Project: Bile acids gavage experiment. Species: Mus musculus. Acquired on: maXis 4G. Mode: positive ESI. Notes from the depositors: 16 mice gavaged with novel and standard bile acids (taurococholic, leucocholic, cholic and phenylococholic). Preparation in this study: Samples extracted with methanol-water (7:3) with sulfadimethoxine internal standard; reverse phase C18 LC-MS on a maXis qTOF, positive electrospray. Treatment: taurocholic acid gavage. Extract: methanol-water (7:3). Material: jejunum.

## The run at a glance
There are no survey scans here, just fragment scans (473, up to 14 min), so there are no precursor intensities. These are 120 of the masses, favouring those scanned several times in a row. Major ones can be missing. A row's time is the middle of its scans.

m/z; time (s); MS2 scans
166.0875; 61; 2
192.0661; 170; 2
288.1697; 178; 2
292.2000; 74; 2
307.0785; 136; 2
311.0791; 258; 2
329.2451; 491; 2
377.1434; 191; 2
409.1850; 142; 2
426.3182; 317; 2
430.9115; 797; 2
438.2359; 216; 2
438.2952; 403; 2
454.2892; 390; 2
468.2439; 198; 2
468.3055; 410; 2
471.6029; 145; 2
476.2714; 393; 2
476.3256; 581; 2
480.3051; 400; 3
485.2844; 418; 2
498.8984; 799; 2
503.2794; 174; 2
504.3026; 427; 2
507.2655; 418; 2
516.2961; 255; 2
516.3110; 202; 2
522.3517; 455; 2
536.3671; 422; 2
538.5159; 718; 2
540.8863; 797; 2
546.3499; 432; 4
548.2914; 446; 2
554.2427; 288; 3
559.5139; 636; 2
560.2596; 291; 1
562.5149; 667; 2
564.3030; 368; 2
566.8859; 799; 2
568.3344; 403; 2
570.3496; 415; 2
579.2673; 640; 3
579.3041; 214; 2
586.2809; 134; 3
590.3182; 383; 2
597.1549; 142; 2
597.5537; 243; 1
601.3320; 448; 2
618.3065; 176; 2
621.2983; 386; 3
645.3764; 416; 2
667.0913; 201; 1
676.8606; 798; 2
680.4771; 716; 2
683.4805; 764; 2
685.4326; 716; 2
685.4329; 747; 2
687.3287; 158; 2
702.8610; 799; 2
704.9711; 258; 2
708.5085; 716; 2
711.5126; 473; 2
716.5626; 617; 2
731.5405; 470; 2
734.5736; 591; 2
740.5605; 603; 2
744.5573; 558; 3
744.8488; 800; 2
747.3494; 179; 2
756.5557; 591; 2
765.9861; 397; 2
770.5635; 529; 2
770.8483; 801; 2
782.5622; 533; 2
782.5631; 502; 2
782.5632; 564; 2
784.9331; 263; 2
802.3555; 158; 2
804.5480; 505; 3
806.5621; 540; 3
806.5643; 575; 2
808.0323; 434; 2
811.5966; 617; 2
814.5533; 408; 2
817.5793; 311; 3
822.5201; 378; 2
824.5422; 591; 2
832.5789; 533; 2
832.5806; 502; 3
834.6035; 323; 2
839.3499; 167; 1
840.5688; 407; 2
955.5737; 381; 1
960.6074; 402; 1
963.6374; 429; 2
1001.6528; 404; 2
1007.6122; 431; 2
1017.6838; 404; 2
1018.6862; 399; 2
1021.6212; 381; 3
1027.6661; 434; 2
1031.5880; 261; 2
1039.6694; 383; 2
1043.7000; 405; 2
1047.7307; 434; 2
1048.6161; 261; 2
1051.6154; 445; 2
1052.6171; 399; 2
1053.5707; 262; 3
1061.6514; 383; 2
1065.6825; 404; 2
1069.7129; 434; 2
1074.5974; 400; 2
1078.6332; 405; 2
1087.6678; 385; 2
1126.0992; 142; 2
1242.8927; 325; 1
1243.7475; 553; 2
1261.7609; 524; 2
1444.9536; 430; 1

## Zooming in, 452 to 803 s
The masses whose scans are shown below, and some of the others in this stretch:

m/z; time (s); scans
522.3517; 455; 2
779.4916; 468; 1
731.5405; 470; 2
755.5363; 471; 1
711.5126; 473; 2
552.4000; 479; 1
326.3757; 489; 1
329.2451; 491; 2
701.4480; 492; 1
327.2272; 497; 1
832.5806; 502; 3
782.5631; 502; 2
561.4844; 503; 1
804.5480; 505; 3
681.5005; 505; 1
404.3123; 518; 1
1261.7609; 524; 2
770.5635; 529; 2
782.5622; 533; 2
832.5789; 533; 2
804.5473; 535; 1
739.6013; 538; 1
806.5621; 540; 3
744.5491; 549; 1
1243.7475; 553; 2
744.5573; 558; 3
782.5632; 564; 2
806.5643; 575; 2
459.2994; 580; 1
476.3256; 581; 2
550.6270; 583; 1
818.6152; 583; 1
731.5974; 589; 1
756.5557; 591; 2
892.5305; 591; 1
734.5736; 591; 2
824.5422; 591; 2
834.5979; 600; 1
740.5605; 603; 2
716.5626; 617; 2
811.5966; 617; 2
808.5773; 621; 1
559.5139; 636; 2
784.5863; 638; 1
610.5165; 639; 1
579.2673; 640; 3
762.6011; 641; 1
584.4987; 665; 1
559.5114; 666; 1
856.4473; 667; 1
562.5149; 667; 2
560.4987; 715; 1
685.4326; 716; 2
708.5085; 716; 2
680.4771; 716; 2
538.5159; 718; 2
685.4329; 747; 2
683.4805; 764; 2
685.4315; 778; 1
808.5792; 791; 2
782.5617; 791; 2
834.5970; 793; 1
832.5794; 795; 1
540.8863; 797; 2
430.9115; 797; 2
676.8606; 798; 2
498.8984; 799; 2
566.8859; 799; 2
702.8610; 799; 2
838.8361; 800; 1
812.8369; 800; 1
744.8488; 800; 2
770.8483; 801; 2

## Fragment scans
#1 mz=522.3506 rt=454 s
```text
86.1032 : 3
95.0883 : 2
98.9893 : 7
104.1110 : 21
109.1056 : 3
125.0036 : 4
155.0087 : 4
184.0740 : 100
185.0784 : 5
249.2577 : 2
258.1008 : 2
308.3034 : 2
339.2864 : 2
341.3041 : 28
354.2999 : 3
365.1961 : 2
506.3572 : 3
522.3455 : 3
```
Ion formula C26H53NO7P+; adduct and structure open. Confidence 1.00. Class: Glycerophospholipids.
Peak assignments: 184.0740 C5H15NO4P+; 341.3041 C21H41O3+

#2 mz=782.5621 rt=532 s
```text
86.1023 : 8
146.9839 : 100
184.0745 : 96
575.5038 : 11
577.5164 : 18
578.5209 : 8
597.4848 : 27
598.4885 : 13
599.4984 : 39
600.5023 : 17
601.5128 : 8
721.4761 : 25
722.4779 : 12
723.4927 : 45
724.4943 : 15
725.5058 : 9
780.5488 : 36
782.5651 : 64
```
Best ion formula, uncertain: C42H82NNaO8P+. Confidence 0.83. Class: Glycerophospholipids.
Peak assignments: 146.9839 C4H4O4P+; 723.4927 C39H73NaO8P+ (loss of C3H9N); 782.5651 C42H82NNaO8P+ (precursor)

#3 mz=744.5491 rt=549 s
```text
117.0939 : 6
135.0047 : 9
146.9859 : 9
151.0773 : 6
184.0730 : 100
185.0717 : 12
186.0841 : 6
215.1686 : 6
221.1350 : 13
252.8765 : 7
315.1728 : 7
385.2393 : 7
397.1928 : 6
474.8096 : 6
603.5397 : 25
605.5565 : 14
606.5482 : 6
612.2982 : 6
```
Likely formula C41H78NO8P ([M+H]+, ion C41H79NO8P+). Confidence 1.00. Class: Glycerophospholipids.
Peak assignments: 184.0730 C5H15NO4P+; 315.1728 C16H28O4P+; 385.2393 C24H33O4+; 397.1928 C24H30O3P+; 606.5482 C38H72NO4+

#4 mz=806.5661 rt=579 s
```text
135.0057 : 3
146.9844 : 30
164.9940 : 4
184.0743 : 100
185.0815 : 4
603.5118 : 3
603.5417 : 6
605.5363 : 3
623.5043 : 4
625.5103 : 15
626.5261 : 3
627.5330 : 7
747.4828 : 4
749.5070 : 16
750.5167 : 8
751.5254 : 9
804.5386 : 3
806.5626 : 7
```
Likely formula C46H80NO8P ([M+H]+, ion C46H81NO8P+). Confidence 0.87. Class: Glycerophospholipids.
Peak assignments: 146.9844 C4H4O4P+; 184.0743 C5H15NO4P+; 627.5330 C41H71O4+; 751.5254 C43H76O8P+ (loss of C3H5N); 806.5626 C46H81NO8P+ (precursor)

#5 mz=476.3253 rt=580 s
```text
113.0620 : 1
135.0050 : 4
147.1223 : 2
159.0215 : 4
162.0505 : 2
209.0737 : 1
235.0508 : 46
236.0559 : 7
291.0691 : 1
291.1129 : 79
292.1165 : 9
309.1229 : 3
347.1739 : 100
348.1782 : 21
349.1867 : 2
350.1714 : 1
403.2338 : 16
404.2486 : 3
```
Ion formula C28H47NO3P+; adduct and structure open. A better scan would help confirm this.

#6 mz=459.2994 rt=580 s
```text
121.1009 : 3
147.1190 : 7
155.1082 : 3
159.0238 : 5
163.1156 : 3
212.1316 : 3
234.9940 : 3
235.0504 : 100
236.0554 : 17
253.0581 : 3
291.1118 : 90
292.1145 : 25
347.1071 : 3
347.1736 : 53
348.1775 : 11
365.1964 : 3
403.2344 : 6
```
Best ion formula, uncertain: C28H44O3P+. This ion alone may not settle the call.

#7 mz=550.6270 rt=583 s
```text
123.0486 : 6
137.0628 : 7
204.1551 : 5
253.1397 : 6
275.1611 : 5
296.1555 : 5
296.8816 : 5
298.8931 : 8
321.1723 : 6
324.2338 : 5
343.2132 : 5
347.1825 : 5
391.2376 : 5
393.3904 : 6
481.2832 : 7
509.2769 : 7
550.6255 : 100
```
Best ion formula, uncertain: C38H80N+. A better scan would help confirm this.

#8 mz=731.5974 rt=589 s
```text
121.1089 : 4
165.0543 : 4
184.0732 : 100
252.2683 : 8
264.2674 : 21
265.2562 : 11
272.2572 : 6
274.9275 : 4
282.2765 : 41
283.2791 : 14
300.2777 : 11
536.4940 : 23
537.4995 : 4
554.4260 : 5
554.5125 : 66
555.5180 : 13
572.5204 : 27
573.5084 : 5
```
sphingomyelin; SM 36:1;O2; C41H83N2O6P; [M+H]+. Only the total of carbons and double bonds is known.
Peak assignments: 165.0543 C9H9O3+; 184.0732 C5H15NO4P+; 252.2683 C17H34N+; 264.2674 C18H34N+; 272.2572 C16H34NO2+; 572.5204 C34H71NO3P+

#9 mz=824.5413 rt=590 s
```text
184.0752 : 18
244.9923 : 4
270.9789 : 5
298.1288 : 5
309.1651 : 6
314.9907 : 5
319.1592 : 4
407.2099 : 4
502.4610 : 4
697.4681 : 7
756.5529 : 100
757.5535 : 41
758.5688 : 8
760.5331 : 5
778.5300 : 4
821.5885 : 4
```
Best ion formula, uncertain: C45H79NO10P+. A better scan would help confirm this. Confidence 0.72.
Peak assignments: 184.0752 C12H10NO+; 298.1288 C14H20NO6+; 309.1651 C24H21+; 314.9907 C11H8O9P+

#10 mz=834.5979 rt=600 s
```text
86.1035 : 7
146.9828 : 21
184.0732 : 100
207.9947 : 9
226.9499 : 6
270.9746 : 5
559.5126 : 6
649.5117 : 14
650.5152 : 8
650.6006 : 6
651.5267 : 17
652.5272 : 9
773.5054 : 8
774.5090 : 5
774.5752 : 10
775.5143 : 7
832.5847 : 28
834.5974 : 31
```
[M+H]+ of PC 40:6, C48H84NO8P. Confidence 0.91.
Peak assignments: 184.0732 C5H15NO4P+; 834.5974 C48H85NO8P+ (precursor)

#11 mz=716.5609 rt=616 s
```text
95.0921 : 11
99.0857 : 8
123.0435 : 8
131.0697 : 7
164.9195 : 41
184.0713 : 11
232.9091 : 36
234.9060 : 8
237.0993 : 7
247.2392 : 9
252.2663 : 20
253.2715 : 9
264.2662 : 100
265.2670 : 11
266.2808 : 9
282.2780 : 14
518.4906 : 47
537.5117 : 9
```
Ion formula C40H78NO9+; adduct and structure open.

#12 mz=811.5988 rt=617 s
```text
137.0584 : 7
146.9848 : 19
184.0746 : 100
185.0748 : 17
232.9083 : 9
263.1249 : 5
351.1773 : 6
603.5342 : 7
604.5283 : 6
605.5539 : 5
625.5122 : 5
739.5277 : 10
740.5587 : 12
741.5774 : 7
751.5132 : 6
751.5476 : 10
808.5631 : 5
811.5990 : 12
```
Tentatively the lipid PC 38:4 (C46H84NO8P, [M+H]+). The selected precursor is its M+1 isotope peak. Confidence 0.67.

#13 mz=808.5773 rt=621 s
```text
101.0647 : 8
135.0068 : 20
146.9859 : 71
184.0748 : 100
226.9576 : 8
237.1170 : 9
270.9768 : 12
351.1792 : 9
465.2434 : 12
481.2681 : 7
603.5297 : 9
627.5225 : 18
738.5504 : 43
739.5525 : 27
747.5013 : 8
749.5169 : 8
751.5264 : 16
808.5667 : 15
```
Likely formula C46H82NO8P ([M+H]+, ion C46H83NO8P+).

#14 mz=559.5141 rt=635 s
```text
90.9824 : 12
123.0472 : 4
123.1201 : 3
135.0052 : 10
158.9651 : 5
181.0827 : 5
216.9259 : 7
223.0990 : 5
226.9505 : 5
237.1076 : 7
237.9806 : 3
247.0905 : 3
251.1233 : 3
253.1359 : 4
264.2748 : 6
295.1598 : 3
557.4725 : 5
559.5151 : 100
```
Ion formula C34H68N2NaO2+; adduct and structure open. This ion alone may not settle the call.

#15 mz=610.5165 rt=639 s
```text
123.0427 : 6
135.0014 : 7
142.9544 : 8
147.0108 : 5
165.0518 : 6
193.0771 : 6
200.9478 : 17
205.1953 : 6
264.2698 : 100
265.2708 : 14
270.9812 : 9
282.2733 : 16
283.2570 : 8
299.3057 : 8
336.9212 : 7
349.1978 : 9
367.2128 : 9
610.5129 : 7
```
Tentatively the lipid Cer 40:7;O2 (C40H67NO3, [M+H]+). Confidence 0.53.
Peak assignments: 205.1953 C15H25+; 264.2698 C18H34N+

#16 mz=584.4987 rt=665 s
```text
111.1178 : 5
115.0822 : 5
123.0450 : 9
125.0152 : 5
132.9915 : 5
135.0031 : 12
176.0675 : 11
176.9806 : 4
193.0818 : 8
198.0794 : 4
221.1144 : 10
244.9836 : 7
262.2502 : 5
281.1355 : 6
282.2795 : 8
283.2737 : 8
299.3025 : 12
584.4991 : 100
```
Ion formula C36H67NNaO3+; adduct and structure open. This ion alone may not settle the call.

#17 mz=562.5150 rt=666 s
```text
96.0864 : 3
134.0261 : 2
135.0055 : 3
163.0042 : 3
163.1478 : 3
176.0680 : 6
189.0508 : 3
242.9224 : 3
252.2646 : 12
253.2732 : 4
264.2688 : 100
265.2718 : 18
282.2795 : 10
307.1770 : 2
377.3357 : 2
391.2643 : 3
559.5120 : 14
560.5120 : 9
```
Lipid: Cer 18:1;O2/18:2 (C36H67NO3, [M+H]+).
Peak assignments: 264.2688 C18H34N+; 282.2795 C18H36NO+

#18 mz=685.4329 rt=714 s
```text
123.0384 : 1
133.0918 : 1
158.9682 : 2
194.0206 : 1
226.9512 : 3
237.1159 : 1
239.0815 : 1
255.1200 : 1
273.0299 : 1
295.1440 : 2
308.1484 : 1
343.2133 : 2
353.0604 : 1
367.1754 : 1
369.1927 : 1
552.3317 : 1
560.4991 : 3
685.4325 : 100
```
Best ion formula, uncertain: C42H63NaO4P+. This ion alone may not settle the call.

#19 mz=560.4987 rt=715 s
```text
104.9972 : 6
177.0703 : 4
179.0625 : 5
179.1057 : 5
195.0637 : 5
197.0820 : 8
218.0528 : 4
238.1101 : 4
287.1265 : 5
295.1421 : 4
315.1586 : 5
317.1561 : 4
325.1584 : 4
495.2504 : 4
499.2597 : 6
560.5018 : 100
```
Ion formula C34H67NNaO3+; adduct and structure open. This ion alone may not settle the call.

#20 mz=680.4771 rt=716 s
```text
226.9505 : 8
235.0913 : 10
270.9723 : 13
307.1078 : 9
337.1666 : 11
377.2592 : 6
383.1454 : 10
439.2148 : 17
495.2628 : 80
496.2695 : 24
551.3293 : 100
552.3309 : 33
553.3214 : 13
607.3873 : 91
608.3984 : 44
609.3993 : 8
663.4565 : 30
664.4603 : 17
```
Likely Tris(2,4-di-tert-butylphenyl)phosphate, CC(C)(C)c1ccc(OP(=O)(Oc2ccc(C(C)(C)C)cc2C(C)(C)C)Oc2ccc(C(C)(C)C)cc2C(C)(C)C)c(C(C)(C)C)c1 (C42H63O4P, [M+NH4]+).

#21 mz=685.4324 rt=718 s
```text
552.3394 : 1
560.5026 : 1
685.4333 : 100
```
Comes out with scan 20, and together they fit one molecule, C42H63O4P, as [M+NH4]+ there and [M+Na]+ here. The ion is then C42H63NaO4P+.

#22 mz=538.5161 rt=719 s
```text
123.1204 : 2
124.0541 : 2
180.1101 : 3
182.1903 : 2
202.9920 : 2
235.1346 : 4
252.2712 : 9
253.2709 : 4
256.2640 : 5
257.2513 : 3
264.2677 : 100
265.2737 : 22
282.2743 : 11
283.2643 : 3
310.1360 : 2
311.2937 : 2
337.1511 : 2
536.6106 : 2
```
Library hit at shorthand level: Cer 18:1;O2/16:0 | C34H67NO3 | [M+H]+. Belongs to ceramide.
Peak assignments: 256.2640 C16H34NO+; 264.2677 C18H34N+

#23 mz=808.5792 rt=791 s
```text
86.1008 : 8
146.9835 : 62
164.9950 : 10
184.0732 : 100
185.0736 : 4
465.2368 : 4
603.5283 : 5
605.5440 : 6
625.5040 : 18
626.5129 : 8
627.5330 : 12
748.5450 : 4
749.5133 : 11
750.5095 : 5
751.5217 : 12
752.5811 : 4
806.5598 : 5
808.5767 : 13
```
Likely the lipid PC 38:5 (C46H82NO8P, [M+H]+). Confidence 0.86.
Peak assignments: 146.9835 C4H4O4P+; 164.9950 C4H6O5P+; 184.0732 C5H15NO4P+; 627.5330 C41H71O4+; 749.5133 C43H74O8P+ (loss of C3H9N); 750.5095 C42H73NO8P+ (loss of C4H10); 808.5767 C46H83NO8P+ (precursor)

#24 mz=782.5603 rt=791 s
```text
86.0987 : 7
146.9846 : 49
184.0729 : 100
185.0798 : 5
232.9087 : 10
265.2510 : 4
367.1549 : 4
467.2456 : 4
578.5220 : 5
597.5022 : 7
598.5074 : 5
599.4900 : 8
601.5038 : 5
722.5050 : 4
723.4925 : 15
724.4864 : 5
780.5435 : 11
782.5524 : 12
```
Best ion formula, uncertain: C42H82NNaO8P+. Confidence 0.79. Class: Glycerophospholipids.
Peak assignments: 146.9846 C4H4O4P+; 185.0798 C7H14NaO4+; 265.2510 C16H34NaO+; 723.4925 C39H73NaO8P+ (loss of C3H9N); 724.4864 C38H72NNaO8P+ (loss of C4H10)

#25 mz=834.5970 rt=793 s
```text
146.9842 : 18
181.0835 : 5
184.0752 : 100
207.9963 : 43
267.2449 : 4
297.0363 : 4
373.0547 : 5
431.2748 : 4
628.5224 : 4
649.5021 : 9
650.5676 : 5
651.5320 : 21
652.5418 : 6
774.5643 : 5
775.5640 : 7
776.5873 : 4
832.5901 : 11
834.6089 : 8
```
Likely formula C48H84NO8P ([M+H]+, ion C48H85NO8P+). Confidence 0.91. Class: Glycerophospholipids.
Peak assignments: 146.9842 C4H4O4P+; 184.0752 C12H10NO+; 431.2748 C33H35+; 652.5418 C39H75NO4P+; 775.5640 C46H80O7P+ (loss of C2H5NO); 834.6089 C48H85NO8P+ (precursor)

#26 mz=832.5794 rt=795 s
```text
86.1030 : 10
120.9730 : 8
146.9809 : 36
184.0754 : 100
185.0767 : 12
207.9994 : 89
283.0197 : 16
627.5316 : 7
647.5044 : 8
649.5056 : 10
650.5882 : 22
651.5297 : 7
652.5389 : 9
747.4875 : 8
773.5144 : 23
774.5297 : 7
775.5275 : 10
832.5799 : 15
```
Likely formula C48H82NO8P ([M+H]+, ion C48H83NO8P+).

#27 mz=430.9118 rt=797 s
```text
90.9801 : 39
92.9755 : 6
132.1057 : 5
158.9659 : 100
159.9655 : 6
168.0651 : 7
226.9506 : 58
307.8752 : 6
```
Reads as salt cluster ion. Confidence 0.84.

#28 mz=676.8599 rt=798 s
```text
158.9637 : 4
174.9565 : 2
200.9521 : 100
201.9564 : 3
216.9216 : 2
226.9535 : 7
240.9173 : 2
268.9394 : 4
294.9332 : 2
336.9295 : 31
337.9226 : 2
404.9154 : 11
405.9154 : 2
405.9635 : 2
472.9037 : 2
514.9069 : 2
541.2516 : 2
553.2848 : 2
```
Reads as inorganic or metal-containing ion. Confidence 0.80.

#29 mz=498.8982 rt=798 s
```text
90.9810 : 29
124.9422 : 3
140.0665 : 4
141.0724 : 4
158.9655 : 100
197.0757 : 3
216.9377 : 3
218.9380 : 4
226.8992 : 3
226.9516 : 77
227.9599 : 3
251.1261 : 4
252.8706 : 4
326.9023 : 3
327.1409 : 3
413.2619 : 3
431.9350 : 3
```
Reads as salt cluster ion. Confidence 0.96.

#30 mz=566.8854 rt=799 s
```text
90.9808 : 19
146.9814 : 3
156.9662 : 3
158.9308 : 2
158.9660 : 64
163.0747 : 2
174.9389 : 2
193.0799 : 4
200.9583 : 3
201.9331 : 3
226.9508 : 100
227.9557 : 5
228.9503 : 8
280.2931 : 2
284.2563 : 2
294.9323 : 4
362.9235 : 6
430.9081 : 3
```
Reads as salt cluster ion. Confidence 0.80.

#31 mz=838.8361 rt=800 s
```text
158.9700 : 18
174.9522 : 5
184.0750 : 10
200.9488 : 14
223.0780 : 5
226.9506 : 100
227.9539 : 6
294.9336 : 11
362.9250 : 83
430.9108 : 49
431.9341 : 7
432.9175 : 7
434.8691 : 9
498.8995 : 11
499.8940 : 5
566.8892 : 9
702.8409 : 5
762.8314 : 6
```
Reads as salt cluster ion. Confidence 0.71.

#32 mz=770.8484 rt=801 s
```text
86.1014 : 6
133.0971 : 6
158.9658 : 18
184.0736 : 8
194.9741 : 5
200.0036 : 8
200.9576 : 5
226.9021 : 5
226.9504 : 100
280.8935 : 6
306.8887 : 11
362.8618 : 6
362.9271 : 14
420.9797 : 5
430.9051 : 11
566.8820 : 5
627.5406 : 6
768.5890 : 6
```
Reads as salt cluster ion. Confidence 0.90.

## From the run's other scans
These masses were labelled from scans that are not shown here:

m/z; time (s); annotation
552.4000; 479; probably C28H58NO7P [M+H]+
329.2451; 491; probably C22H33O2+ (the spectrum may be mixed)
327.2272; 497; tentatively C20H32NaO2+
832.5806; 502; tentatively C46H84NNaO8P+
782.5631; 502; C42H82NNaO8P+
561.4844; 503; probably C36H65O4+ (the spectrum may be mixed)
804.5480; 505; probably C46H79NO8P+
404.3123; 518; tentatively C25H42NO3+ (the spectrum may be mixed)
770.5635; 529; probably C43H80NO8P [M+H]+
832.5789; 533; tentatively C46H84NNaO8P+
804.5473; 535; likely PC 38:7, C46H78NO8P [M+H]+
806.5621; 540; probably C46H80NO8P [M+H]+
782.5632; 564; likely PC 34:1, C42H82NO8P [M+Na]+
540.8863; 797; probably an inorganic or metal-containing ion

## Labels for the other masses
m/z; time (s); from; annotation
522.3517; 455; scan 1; C26H53NO7P+
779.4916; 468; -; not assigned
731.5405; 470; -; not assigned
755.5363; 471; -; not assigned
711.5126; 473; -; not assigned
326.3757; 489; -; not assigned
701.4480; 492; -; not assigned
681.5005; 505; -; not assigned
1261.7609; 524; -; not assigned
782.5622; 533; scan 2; tentatively C42H82NNaO8P+
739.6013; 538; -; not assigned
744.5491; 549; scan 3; probably C41H78NO8P [M+H]+
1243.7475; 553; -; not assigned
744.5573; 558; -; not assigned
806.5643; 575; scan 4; probably C46H80NO8P [M+H]+
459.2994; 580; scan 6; tentatively C28H44O3P+
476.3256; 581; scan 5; probably C28H47NO3P+
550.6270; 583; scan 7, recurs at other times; tentatively C38H80N+ (perhaps background, or a peak's tail)
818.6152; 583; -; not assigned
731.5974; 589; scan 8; SM 36:1;O2, C41H83N2O6P [M+H]+
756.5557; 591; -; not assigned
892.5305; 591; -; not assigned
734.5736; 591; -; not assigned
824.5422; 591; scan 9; tentatively C45H79NO10P+
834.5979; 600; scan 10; PC 40:6, C48H84NO8P [M+H]+
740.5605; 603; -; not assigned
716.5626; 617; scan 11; probably C40H78NO9+
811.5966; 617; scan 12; perhaps an isotope peak of C46H85NO8P+
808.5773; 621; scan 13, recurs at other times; probably C46H82NO8P [M+H]+ (perhaps background, or a peak's tail)
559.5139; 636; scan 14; probably C34H68N2NaO2+
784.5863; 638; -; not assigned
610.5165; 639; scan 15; tentatively Cer 40:7;O2, C40H67NO3 [M+H]+
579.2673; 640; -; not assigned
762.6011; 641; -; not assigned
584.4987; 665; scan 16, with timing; probably [M+Na]+ of the molecule that gives 562.5149 (Cer 18:1;O2/18:2)
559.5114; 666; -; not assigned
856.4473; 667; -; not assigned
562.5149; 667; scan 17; Cer 18:1;O2/18:2, C36H67NO3 [M+H]+
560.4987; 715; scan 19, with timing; probably [M+Na]+ of the molecule that gives 538.5159 (putatively Cer 18:1;O2/16:0)
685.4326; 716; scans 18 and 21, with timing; probably [M+Na]+ of the molecule that gives 680.4771 (likely Tris(2,4-di-tert-butylphenyl)phosphate), usually a lab contaminant
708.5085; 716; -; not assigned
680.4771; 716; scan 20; likely Tris(2,4-di-tert-butylphenyl)phosphate, C42H63O4P [M+NH4]+, usually a lab contaminant
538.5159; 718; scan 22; putatively Cer 18:1;O2/16:0, C34H67NO3 [M+H]+
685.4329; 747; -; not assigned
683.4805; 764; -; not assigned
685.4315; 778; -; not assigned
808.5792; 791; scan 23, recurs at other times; likely PC 38:5, C46H82NO8P [M+H]+ (perhaps background, or a peak's tail)
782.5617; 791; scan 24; tentatively C42H82NNaO8P+
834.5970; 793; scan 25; probably C48H84NO8P [M+H]+
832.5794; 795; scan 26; probably C48H82NO8P [M+H]+
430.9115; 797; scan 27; probably a salt cluster ion
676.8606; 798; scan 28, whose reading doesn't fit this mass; not assigned
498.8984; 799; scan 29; probably a salt cluster ion
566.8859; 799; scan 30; probably a salt cluster ion
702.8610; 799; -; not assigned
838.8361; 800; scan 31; probably a salt cluster ion
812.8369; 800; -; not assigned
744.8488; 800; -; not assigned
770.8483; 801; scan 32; probably a salt cluster ion

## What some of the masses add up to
- At 667 s, 2 masses probably come from one molecule, Cer 18:1;O2/18:2 (C36H67NO3): 562.5149 [M+H]+ and 584.4987 [M+Na]+.
- At 716 s, 2 masses probably come from one molecule, likely Tris(2,4-di-tert-butylphenyl)phosphate (C42H63O4P), usually a lab contaminant: 680.4771 [M+NH4]+ and 685.4326 [M+Na]+.
- At 718 s, 2 masses probably come from one molecule, putatively Cer 18:1;O2/16:0 (C34H67NO3): 538.5159 [M+H]+ and 560.4987 [M+Na]+.